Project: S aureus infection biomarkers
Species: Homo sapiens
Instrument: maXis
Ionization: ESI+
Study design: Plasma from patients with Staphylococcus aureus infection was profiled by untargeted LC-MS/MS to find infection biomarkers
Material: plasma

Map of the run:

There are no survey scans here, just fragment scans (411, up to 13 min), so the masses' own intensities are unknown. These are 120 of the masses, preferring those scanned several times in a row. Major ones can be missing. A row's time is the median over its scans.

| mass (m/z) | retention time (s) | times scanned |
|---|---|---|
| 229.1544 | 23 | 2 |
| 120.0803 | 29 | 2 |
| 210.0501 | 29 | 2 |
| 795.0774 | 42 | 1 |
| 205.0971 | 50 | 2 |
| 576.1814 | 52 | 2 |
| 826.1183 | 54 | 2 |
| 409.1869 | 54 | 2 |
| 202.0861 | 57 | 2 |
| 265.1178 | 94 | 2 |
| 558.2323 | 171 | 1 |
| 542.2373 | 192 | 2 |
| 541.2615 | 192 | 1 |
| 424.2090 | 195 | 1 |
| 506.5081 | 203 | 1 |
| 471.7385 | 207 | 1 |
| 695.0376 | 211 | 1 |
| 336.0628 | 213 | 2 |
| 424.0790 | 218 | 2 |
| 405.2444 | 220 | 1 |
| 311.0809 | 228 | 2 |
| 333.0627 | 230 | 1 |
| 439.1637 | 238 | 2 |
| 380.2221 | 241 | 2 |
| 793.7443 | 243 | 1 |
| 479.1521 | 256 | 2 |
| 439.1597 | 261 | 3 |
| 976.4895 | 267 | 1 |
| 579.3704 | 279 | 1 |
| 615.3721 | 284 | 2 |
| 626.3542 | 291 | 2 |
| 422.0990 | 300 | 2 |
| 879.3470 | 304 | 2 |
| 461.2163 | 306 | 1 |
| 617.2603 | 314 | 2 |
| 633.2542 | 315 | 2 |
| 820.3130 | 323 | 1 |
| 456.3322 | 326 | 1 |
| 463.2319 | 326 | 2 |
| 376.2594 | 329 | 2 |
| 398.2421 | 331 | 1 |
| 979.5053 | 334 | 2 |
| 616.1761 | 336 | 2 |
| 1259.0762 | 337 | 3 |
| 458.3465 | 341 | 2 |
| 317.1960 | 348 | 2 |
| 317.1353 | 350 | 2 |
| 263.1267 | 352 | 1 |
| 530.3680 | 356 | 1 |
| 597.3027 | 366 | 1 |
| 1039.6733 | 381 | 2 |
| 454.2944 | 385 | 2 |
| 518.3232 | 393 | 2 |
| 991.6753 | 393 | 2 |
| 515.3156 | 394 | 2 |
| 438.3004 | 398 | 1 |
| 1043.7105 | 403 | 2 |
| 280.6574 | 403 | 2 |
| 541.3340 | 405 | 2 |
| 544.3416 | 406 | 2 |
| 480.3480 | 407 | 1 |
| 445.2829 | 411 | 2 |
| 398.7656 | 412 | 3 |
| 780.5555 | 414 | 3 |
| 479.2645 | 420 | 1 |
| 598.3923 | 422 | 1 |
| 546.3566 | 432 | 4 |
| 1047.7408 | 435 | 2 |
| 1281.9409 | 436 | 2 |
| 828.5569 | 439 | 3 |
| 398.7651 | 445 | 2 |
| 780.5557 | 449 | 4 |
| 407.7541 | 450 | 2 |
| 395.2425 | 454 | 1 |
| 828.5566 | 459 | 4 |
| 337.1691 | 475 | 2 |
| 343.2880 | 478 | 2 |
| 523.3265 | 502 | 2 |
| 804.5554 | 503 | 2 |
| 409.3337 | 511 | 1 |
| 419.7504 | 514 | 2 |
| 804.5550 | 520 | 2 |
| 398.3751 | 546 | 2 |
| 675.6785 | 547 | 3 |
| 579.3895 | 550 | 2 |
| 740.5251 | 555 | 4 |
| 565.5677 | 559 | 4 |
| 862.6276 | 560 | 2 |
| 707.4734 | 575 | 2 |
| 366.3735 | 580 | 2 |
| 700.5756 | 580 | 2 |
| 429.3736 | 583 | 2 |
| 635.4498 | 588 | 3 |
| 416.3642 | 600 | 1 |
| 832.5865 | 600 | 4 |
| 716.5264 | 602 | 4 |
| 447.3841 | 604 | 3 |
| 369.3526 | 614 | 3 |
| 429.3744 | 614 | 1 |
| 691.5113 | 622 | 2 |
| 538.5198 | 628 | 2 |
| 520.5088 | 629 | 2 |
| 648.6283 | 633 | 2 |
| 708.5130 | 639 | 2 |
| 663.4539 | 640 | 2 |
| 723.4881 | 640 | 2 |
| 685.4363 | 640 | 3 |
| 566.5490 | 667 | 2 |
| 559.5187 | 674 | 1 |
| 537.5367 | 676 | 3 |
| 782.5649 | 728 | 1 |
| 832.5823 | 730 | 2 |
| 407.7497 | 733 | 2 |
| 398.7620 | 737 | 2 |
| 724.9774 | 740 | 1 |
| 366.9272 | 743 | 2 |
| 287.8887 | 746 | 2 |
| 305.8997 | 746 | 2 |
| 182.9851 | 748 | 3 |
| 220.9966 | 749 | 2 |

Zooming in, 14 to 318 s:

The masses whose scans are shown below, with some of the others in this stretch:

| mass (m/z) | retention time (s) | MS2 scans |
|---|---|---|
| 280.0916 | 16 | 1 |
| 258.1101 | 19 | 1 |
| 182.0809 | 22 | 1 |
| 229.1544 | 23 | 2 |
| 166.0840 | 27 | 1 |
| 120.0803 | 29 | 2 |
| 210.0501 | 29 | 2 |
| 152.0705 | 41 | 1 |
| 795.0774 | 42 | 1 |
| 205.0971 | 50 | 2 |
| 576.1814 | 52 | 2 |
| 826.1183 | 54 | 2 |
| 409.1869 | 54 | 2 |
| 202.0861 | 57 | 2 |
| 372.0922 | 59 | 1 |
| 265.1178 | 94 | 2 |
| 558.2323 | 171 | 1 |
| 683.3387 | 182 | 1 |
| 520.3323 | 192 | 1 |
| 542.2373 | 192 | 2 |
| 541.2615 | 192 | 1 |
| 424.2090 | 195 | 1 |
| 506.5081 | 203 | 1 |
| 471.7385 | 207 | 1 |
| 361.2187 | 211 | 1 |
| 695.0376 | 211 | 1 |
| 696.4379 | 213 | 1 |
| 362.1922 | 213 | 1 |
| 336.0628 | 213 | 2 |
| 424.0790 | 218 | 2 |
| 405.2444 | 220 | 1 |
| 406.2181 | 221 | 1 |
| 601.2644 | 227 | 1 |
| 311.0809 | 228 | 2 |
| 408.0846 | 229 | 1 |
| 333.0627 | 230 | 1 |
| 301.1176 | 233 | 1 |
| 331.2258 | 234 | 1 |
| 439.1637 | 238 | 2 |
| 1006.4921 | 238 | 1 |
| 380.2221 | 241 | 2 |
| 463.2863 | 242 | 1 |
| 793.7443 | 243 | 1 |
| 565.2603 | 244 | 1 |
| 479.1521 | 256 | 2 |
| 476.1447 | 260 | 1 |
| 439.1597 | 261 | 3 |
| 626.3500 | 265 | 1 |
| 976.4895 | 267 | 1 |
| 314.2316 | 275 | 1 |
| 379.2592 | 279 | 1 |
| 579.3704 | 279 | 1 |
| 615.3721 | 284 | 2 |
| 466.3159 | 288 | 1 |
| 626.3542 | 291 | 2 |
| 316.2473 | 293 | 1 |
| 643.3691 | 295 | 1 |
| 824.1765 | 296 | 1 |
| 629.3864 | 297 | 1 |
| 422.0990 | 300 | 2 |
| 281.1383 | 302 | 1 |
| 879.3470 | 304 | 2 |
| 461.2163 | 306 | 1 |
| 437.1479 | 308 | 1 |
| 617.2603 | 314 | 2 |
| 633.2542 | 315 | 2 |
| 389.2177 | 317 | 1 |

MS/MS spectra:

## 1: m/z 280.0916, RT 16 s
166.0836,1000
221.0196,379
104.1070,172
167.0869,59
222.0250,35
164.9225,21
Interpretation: Likely Glycero-3-phosphocholine, C[N+](C)(C)CCOP(=O)([O-])OCC(O)CO (C8H20NO6P, [M+Na]+). Likely class: Glycerophospholipids.
Annotated peaks: 221.0196 C5H11NaO6P+ | 104.1070 C5H14NO+ choline
Candidates for C8H20NO6P [M+Na]+, with the chance of each: 0.74 Glycero-3-phosphocholine, C[N+](C)(C)CCOP(=O)([O-])OCC(O)CO | 0.10 beta-glycerylphosphocholine, C[N+](C)(C)CCOP(=O)([O-])OC(CO)CO | 0.16 something else

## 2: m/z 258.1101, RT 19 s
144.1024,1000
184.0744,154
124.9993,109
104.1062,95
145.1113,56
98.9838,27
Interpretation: Elutes with scan 1, and together they fit one molecule, C8H20NO6P, as [M+Na]+ there and [M+H]+ here. The ion is then C8H21NO6P+.
Annotated peaks: 184.0744 C5H15NO4P+ | 144.1024 C7H14NO2+ | 124.9993 C2H6O4P+ | 104.1062 C5H14NO+

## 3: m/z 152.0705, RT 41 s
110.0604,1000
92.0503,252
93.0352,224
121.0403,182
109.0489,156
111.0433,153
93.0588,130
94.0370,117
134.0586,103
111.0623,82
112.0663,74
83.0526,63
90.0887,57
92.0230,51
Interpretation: Best structure, with high confidence: Acetaminophen, CC(=O)Nc1ccc(O)cc1 (C8H9NO2, [M+H]+).
Annotated peaks: 134.0586 C8H8NO+ | 111.0433 C6H7O2+ | 110.0604 C6H8NO+ | 93.0352 C6H5O+ | 92.0503 C6H6N+
Candidates for C8H9NO2 [M+H]+, with the chance of each: 0.94 Acetaminophen, CC(=O)Nc1ccc(O)cc1 | 0.06 something else

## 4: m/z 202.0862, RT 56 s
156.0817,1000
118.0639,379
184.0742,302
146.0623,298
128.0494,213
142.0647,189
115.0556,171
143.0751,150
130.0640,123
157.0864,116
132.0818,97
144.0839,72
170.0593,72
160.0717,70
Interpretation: Formula only (level 4): C12H11NO2, [M+H]+.
Annotated peaks: 170.0593 C11H8NO+ | 156.0817 C11H10N+ | 142.0647 C10H8N+ | 132.0818 C9H10N+ | 130.0640 C9H8N+ | 128.0494 C9H6N+ | 118.0639 C8H8N+ | 115.0556 C9H7+

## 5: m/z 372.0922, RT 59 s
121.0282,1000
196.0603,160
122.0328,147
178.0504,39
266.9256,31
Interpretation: C15H18NO10+; most likely C15H17NO10 as [M+H]+. No structure assigned.
Annotated peaks: 196.0603 C9H10NO4+ | 121.0282 C7H5O2+
Candidates for C15H17NO10 [M+H]+, with the chance of each: 0.18 O=C(O)CNC(=O)c1ccccc1OC1OC(C(=O)O)C(O)C(O)C1O | 0.14 O=C(O)CNC(=O)c1ccc(OC2OC(C(=O)O)C(O)C(O)C2O)cc1 (in silico) | 0.11 salicyluric beta-glucuronide, O=C(CNC(=O)c1ccccc1O)OC1OC(C(=O)O)C(O)C(O)C1O | 0.03 O=C(O)CNC(=O)c1cccc(OC2OC(C(=O)O)C(O)C(O)C2O)c1 | 0.54 something else

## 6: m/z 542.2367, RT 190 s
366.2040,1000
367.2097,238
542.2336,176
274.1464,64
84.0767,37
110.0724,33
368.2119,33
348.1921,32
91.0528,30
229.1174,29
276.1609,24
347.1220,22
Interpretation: Tentative composition C29H36NO9+. Likely class: Piperidines.
Annotated peaks: 542.2336 C29H36NO9+ precursor | 274.1464 C16H20NO3+

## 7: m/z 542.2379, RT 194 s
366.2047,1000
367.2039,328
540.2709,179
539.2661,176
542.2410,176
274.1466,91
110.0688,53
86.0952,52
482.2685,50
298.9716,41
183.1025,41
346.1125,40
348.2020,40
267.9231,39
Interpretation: C29H36NO9+; most likely C29H35NO9 as [M+H]+. No structure assigned. Likely class: Piperidines. This scan alone may not settle the call.
Annotated peaks: 542.2410 C29H36NO9+ precursor | 367.2039 C27H27O+ | 366.2047 C23H28NO3+ | 346.1125 C14H20NO9+ | 274.1466 C16H20NO3+ | 183.1025 C10H15O3+ | 86.0952 C5H12N+
Candidates for C29H35NO9 [M+H]+, with the chance of each: 0.32 COc1cc2c(cc1OC1OC(C(=O)O)C(O)C(O)C1O)C(=O)C(CC1CCN(Cc3ccccc3)CC1)C2 | 0.11 COc1cc2c(cc1OC1OC(C(=O)O)C(O)C(O)C1O)CC(CC1CCN(Cc3ccccc3)CC1)C2=O | 0.04 COc1cc2c(cc1OC1OC(C(=O)O)C(O)C(O)C1O)C(=O)CC2CC1CCN(Cc2ccccc2)CC1 | 0.53 something else

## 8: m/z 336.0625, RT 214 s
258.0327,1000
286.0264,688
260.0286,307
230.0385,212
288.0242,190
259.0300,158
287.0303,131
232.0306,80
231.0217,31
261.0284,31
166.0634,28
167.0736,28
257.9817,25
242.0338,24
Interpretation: Composition C16H15ClNO5+; not identified further. Likely class: Benzene and substituted derivatives.
Annotated peaks: 286.0264 C15H9ClNO3+ | 258.0327 C14H9ClNO2+ | 230.0385 C13H9ClNO+

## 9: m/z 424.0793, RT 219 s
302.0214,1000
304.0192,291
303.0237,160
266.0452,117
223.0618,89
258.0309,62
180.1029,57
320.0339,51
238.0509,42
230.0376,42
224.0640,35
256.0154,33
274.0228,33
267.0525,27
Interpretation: [M+H]+ of C19H18ClNO8; a weak lead is CCOC(=O)c1c(COCC(=O)O)nc(CO)c(C(=O)O)c1-c1ccccc1Cl or something close to it. Likely class: Benzene and substituted derivatives.
Annotated peaks: 320.0339 C15H11ClNO5+ | 302.0214 C15H9ClNO4+ | 266.0452 C9H13ClNO6+ | 258.0309 C14H9ClNO2+ | 238.0509 C14H8NO3+ | 230.0376 C13H9ClNO+ | 223.0618 C11H11O5+ | 180.1029 C10H14NO2+
Candidates for C19H18ClNO8 [M+H]+, with the chance of each: 0.27 CCOC(=O)c1c(COCC(=O)O)nc(CO)c(C(=O)O)c1-c1ccccc1Cl | 0.04 CCOC(=O)c1c(COCC(=O)O)nc(C)c(C(=O)O)c1-c1c(O)cccc1Cl (in silico) | 0.69 something else

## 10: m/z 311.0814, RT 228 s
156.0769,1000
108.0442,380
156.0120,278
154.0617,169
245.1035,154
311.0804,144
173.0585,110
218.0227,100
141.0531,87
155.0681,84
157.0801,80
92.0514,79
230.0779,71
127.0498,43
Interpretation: Likely Sulfadimethoxine, COc1cc(NS(=O)(=O)c2ccc(N)cc2)nc(OC)n1 (C12H14N4O4S, [M+H]+). Likely class: Benzene and substituted derivatives.
Annotated peaks: 311.0804 C12H15N4O4S+ precursor | 245.1035 C12H13N4O2+ | 218.0227 C6H8N3O4S+ | 156.0769 C6H10N3O2+ | 156.0120 C6H6NO2S+ | 154.0617 C6H8N3O2+ | 127.0498 C5H7N2O2+ | 108.0442 C6H6NO+
Candidates for C12H14N4O4S [M+H]+, with the chance of each: 0.79 Sulfadimethoxine, COc1cc(NS(=O)(=O)c2ccc(N)cc2)nc(OC)n1 | 0.09 sulphamoprine, COc1cc(OC)nc(NS(=O)(=O)c2ccc(N)cc2)n1 | 0.05 Sulfadoxine, COc1ncnc(NS(=O)(=O)c2ccc(N)cc2)c1OC | 0.07 something else

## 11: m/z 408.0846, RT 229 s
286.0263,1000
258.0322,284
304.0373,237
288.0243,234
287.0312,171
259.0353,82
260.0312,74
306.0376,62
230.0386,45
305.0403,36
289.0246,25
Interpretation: C19H19ClNO7+; most likely C19H18ClNO7 as [M+H]+. No structure assigned. Likely class: Benzene and substituted derivatives.
Annotated peaks: 306.0376 C11H13ClNO7+ | 304.0373 C15H11ClNO4+ | 286.0263 C15H9ClNO3+ | 260.0312 C10H11ClNO5+ | 258.0322 C14H9ClNO2+ | 230.0386 C13H9ClNO+
Candidates for C19H18ClNO7 [M+H]+, with the chance of each: 0.49 CCOC(=O)c1c(COCC(=O)O)nc(C)c(C(=O)O)c1-c1ccccc1Cl | 0.03 CCOC(=O)c1c(C)nc(CO)c(C(=O)OCC(=O)O)c1-c1ccccc1Cl (in silico) | 0.48 something else

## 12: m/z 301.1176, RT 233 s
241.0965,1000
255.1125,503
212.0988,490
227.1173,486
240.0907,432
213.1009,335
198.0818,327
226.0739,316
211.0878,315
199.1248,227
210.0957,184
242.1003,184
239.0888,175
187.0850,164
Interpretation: C16H17N2O4+; most likely C16H16N2O4 as [M+H]+. No structure assigned.
Annotated peaks: 255.1125 C15H15N2O2+ | 241.0965 C14H13N2O2+ | 227.1173 C14H15N2O+ | 213.1009 C13H13N2O+ | 211.0878 C13H11N2O+ | 199.1248 C13H15N2+ | 187.0850 C11H11N2O+

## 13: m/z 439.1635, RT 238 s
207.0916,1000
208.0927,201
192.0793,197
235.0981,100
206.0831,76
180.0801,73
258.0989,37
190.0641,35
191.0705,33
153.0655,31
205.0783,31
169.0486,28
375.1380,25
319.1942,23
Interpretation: [M+H]+ of C22H23ClN6O2; a weak lead is CC(O)CCc1nc(Cl)c(CO)n1Cc1ccc(-c2ccccc2-c2nn[nH]n2)cc1 or something close to it.
Candidates for C22H23ClN6O2 [M+H]+, with the chance of each: 0.41 CC(O)CCc1nc(Cl)c(CO)n1Cc1ccc(-c2ccccc2-c2nn[nH]n2)cc1 | 0.06 CCCC(O)c1nc(Cl)c(CO)n1Cc1ccc(-c2ccccc2-c2nn[nH]n2)cc1 | 0.53 something else

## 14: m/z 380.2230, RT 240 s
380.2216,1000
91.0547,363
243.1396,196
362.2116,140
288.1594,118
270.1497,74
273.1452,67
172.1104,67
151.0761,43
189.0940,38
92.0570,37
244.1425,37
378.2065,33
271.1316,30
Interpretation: [M+H]+ of C24H29NO3. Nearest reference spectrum donepezil, COc1cc2c(cc1OC)C(=O)C(CC1CCN(Cc3ccccc3)CC1)C2; the fit is partial, so an isomer is as likely.
Annotated peaks: 380.2216 C24H30NO3+ precursor | 362.2116 C24H28NO2+ | 288.1594 C17H22NO3+ | 271.1316 C17H19O3+ | 270.1497 C17H20NO2+ | 243.1396 C16H19O2+ | 151.0761 C9H11O2+ | 91.0547 C7H7+

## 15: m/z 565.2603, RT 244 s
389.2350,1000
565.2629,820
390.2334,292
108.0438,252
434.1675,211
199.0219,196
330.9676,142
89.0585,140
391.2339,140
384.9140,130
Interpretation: C27H42NaO11+; most likely C27H42O11 as [M+Na]+. No structure assigned. Likely class: Steroids and steroid derivatives.
Annotated peaks: 565.2629 C27H42NaO11+ precursor | 89.0585 C4H9O2+
Candidates for C27H42O11 [M+Na]+, with the chance of each: 0.21 Cortolone-3-glucuronide, CC12CC(OC3OC(C(=O)O)C(O)C(O)C3O)CCC1CCC1C2C(=O)CC2(C)C1CCC2(O)C(O)CO | 0.11 CC12CCC(O)CC1CCC1C2C(O)CC2(C)C1CCC2(O)C(=O)COC1OC(C(=O)O)C(O)C(O)C1O | 0.08 CC12CCC(OC3OC(C(=O)O)C(O)C(O)C3O)CC1CCC1C2C(O)CC2(C)C1CCC2(O)C(=O)CO | 0.05 CC12CC(=O)C(OC3OC(C(=O)O)C(O)C(O)C3O)CC1CCC1C2C(O)CC2(C)C1CCC2(O)CCO | 0.55 something else

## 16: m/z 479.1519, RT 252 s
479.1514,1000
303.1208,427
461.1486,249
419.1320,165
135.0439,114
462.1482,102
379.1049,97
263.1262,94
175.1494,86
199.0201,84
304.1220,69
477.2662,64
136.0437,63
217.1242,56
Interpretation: Tentative composition C21H28NaO11+.
Annotated peaks: 479.1514 C21H28NaO11+ precursor | 419.1320 C19H24NaO9+ | 303.1208 C15H20NaO5+ | 217.1242 C14H17O2+ | 175.1494 C13H19+ | 135.0439 C8H7O2+

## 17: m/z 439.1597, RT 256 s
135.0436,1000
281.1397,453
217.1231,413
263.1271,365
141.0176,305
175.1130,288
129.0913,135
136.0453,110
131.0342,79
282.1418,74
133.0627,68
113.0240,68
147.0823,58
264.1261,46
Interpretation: Mass differences fit C6H8O6 to 263.1271. Low-mass fragments fit 113.0240 C5H5O3+.

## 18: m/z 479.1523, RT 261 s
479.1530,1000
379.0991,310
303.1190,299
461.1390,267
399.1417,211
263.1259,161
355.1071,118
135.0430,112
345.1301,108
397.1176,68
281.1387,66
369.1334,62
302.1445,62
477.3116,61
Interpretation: Mass differences fit H2O to 461.1390, C6H8O6 to 303.1190. Tentative formulas, best first: C18H27N2O13+ 0.50.

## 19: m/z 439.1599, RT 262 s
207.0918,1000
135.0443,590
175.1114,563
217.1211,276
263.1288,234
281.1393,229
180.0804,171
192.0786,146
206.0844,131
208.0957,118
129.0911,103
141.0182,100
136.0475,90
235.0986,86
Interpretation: [M+H]+ of C22H23ClN6O2; a weak lead is CC(O)CCc1nc(Cl)c(CO)n1Cc1ccc(-c2ccccc2-c2nn[nH]n2)cc1 or something close to it. This scan alone may not settle the call.
Annotated peaks: 175.1114 C12H15O+ | 129.0911 C7H13O2+
Candidates for C22H23ClN6O2 [M+H]+, with the chance of each: 0.33 CC(O)CCc1nc(Cl)c(CO)n1Cc1ccc(-c2ccccc2-c2nn[nH]n2)cc1 | 0.05 CCCC(O)c1nc(Cl)c(CO)n1Cc1ccc(-c2ccccc2-c2nn[nH]n2)cc1 | 0.62 something else

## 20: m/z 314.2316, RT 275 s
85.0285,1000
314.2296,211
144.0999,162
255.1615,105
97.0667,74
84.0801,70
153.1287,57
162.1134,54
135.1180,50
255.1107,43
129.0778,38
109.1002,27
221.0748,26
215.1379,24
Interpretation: Composition C17H32NO4+; not identified further. Likely class: Fatty Acyls.
Annotated peaks: 314.2296 C17H32NO4+ precursor | 255.1615 C14H23O4+ | 162.1134 C7H16NO3+ | 153.1287 C10H17O+ | 135.1180 C10H15+ | 97.0667 C6H9O+ | 85.0285 C4H5O2+ | 84.0801 C5H10N+

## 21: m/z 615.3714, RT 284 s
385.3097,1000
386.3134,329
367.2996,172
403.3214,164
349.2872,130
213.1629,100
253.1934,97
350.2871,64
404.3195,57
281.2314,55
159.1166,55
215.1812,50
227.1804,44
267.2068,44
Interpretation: C32H55O11+; most likely C32H54O11 as [M+H]+. No structure assigned. Likely class: Steroids and steroid derivatives.
Annotated peaks: 403.3214 C26H43O3+ | 385.3097 C26H41O2+ | 253.1934 C19H25+ | 227.1804 C17H23+ | 215.1812 C16H23+ | 213.1629 C16H21+ | 159.1166 C12H15+

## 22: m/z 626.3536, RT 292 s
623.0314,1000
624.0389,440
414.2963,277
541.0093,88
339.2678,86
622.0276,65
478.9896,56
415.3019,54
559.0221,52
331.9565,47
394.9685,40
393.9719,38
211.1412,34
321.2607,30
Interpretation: Composition C32H52NO11+; not identified further. Some main peaks are unassigned, so the spectrum may be mixed.

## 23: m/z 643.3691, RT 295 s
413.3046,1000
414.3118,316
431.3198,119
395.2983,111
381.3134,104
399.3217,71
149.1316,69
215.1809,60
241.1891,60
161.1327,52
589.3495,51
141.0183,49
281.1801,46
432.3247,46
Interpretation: C33H55O12+; most likely C33H54O12 as [M+H]+. No structure assigned. Likely class: Steroids and steroid derivatives.
Annotated peaks: 431.3198 C27H43O4+ | 413.3046 C27H41O3+ | 399.3217 C27H43O2+ | 395.2983 C20H43O7+ | 381.3134 C27H41O+ | 215.1809 C16H23+ | 161.1327 C12H17+ | 149.1316 C11H17+ | 141.0183 C6H5O4+

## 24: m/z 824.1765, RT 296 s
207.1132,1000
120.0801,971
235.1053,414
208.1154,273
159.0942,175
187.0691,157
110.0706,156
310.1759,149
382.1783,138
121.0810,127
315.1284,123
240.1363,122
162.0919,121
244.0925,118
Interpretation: No annotation.

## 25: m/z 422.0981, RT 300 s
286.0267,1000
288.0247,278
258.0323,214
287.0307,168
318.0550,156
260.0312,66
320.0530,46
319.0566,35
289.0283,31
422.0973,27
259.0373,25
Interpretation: Likely O-Des[2-aminoethyl]-O-carboxymethyl dehydroamlodipine, CCOC(=O)c1c(COCC(=O)O)nc(C)c(C(=O)OC)c1-c1ccccc1Cl (C20H20ClNO7, [M+H]+). Likely class: Benzene and substituted derivatives.
Annotated peaks: 422.0973 C20H21ClNO7+ precursor | 320.0530 C12H15ClNO7+ | 318.0550 C16H13ClNO4+ | 286.0267 C15H9ClNO3+ | 260.0312 C10H11ClNO5+ | 258.0323 C14H9ClNO2+
Candidates for C20H20ClNO7 [M+H]+, with the chance of each: 0.88 O-Des[2-aminoethyl]-O-carboxymethyl dehydroamlodipine, CCOC(=O)c1c(COCC(=O)O)nc(C)c(C(=O)OC)c1-c1ccccc1Cl | 0.12 something else

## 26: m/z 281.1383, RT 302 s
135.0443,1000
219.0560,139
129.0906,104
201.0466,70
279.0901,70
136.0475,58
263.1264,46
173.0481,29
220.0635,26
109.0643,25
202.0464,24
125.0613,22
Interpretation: C15H21O5+; most likely C15H20O5 as [M+H]+. No structure assigned. Likely class: Benzene and substituted derivatives.
Annotated peaks: 263.1264 C15H19O4+ | 135.0443 C8H7O2+ | 129.0906 C7H13O2+
Candidates for C15H20O5 [M+H]+, with the chance of each: 0.13 3-(4-carboxy-4-methylpentoxy)-4-methylbenzoic acid, Cc1ccc(C(=O)O)cc1OCCCC(C)(C)C(=O)O | 0.87 something else

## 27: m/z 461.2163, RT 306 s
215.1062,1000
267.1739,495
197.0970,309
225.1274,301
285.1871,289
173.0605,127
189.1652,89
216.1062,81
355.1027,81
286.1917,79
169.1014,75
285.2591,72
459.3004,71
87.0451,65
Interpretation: C25H33O8+; most likely C25H32O8 as [M+H]+. No structure assigned.
Annotated peaks: 285.1871 C19H25O2+ | 267.1739 C19H23O+ | 225.1274 C16H17O+ | 215.1062 C14H15O2+ | 197.0970 C14H13O+ | 189.1652 C14H21+ | 173.0605 C11H9O2+ | 169.1014 C13H13+ | 87.0451 C4H7O2+

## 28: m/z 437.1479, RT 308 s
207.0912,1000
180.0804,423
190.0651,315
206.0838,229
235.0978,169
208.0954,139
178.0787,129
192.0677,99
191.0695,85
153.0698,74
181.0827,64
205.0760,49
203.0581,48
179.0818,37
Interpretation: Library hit: Losartan carboxylic acid; C22H21ClN6O2; [M+H]+; CCCCc1nc(Cl)c(C(=O)O)n1Cc1ccc(-c2ccccc2-c2nn[nH]n2)cc1. Compound class: Benzenoids > Benzene and substituted derivatives.

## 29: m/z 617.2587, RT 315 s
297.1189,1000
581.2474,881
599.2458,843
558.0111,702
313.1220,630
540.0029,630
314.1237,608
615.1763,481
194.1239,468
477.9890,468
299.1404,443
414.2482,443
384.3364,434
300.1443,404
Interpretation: Tentative composition C33H37N4O8+. This scan alone may not settle the call.

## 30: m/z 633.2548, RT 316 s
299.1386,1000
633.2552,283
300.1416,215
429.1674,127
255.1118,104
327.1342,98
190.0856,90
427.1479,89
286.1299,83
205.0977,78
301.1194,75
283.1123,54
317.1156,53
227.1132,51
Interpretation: Tentative composition C33H37N4O9+.
Annotated peaks: 633.2552 C33H37N4O9+ precursor | 286.1299 C13H20NO6+ | 205.0977 C11H13N2O2+ | 190.0856 C11H12NO2+

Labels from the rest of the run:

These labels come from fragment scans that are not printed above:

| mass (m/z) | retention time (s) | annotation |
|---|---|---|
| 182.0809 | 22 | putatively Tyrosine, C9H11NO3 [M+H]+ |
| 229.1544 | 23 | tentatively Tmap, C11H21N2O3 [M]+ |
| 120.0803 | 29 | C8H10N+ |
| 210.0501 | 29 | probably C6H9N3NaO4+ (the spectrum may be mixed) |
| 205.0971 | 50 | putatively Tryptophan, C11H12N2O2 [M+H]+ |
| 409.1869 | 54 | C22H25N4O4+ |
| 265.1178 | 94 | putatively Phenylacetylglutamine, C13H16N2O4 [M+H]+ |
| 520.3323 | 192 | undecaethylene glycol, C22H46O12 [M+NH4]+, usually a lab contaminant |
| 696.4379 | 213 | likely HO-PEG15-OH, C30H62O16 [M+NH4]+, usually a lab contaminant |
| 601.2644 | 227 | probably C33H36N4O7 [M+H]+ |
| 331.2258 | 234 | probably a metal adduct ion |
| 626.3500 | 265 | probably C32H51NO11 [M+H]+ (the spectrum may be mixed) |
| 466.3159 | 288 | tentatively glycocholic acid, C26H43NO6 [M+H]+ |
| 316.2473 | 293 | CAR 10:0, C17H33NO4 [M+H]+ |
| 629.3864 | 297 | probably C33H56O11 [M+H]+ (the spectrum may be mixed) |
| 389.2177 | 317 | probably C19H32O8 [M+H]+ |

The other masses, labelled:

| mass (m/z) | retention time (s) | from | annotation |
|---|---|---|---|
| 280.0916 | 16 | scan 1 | likely Glycero-3-phosphocholine, C8H20NO6P [M+Na]+ |
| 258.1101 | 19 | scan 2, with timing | probably [M+H]+ of the molecule that gives 280.0916 (likely Glycero-3-phosphocholine) |
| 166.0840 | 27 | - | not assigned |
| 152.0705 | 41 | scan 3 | Acetaminophen, C8H9NO2 [M+H]+ |
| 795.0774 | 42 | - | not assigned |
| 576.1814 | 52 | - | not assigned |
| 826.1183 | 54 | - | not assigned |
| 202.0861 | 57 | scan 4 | probably C12H11NO2 [M+H]+ |
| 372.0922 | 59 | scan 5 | probably C15H17NO10 [M+H]+ |
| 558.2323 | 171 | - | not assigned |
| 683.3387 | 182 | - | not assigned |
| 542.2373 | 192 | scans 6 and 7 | probably C29H35NO9 [M+H]+ |
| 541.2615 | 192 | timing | probably [M+K]+ of the molecule that gives 520.3323 (undecaethylene glycol), usually a lab contaminant |
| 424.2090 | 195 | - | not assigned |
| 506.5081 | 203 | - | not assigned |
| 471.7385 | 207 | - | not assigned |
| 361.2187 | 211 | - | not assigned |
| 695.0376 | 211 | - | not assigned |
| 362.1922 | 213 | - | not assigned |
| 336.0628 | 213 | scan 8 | C16H15ClNO5+ |
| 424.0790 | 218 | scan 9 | tentatively CCOC(=O)c1c(COCC(=O)O)nc(CO)c(C(=O)O)c1-c1ccccc1Cl or an isomer, C19H18ClNO8 [M+H]+ |
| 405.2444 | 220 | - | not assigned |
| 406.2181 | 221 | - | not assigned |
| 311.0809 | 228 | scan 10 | likely Sulfadimethoxine, C12H14N4O4S [M+H]+, often an added standard |
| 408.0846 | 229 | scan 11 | probably C19H18ClNO7 [M+H]+ |
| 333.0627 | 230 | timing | probably [M+Na]+ of the molecule that gives 311.0809 (likely Sulfadimethoxine), often an added standard |
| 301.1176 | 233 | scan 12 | probably C16H16N2O4 [M+H]+ |
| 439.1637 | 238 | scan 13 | tentatively CC(O)CCc1nc(Cl)c(CO)n1Cc1ccc(-c2ccccc2-c2nn[nH]n2)cc1 or an isomer, C22H23ClN6O2 [M+H]+ |
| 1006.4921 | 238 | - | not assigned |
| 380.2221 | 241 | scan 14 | tentatively donepezil or an isomer, C24H29NO3 [M+H]+ |
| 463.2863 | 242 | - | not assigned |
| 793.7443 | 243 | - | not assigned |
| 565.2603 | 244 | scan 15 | probably C27H42O11 [M+Na]+ |
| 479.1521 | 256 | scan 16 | tentatively C21H28NaO11+ |
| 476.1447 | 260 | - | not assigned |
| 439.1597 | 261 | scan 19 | tentatively CC(O)CCc1nc(Cl)c(CO)n1Cc1ccc(-c2ccccc2-c2nn[nH]n2)cc1 or an isomer, C22H23ClN6O2 [M+H]+ |
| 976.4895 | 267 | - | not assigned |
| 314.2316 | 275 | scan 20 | C17H32NO4+ |
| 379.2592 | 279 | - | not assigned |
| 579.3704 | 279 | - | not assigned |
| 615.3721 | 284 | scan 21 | probably C32H54O11 [M+H]+ |
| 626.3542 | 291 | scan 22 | probably C32H52NO11+ (the spectrum may be mixed) |
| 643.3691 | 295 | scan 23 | probably C33H54O12 [M+H]+ |
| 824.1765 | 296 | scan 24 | not assigned |
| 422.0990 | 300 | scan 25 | likely O-Des[2-aminoethyl]-O-carboxymethyl dehydroamlodipine, C20H20ClNO7 [M+H]+ |
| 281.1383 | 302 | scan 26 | probably C15H20O5 [M+H]+ |
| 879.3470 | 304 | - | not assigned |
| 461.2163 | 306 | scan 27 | probably C25H32O8 [M+H]+ |
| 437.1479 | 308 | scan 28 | putatively Losartan carboxylic acid, C22H21ClN6O2 [M+H]+ |
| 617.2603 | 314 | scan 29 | tentatively C33H37N4O8+ |
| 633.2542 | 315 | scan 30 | tentatively C33H37N4O9+ |

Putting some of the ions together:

- At 16 s, 2 masses probably come from one molecule, likely Glycero-3-phosphocholine (C8H20NO6P): 280.0916 [M+Na]+ and 258.1101 [M+H]+.
- At 192 s, 2 masses probably come from one molecule, undecaethylene glycol (C22H46O12), usually a lab contaminant: 520.3323 [M+NH4]+ and 541.2615 [M+K]+.
- At 228 s, 2 masses probably come from one molecule, likely Sulfadimethoxine (C12H14N4O4S), often an added standard: 311.0809 [M+H]+ and 333.0627 [M+Na]+.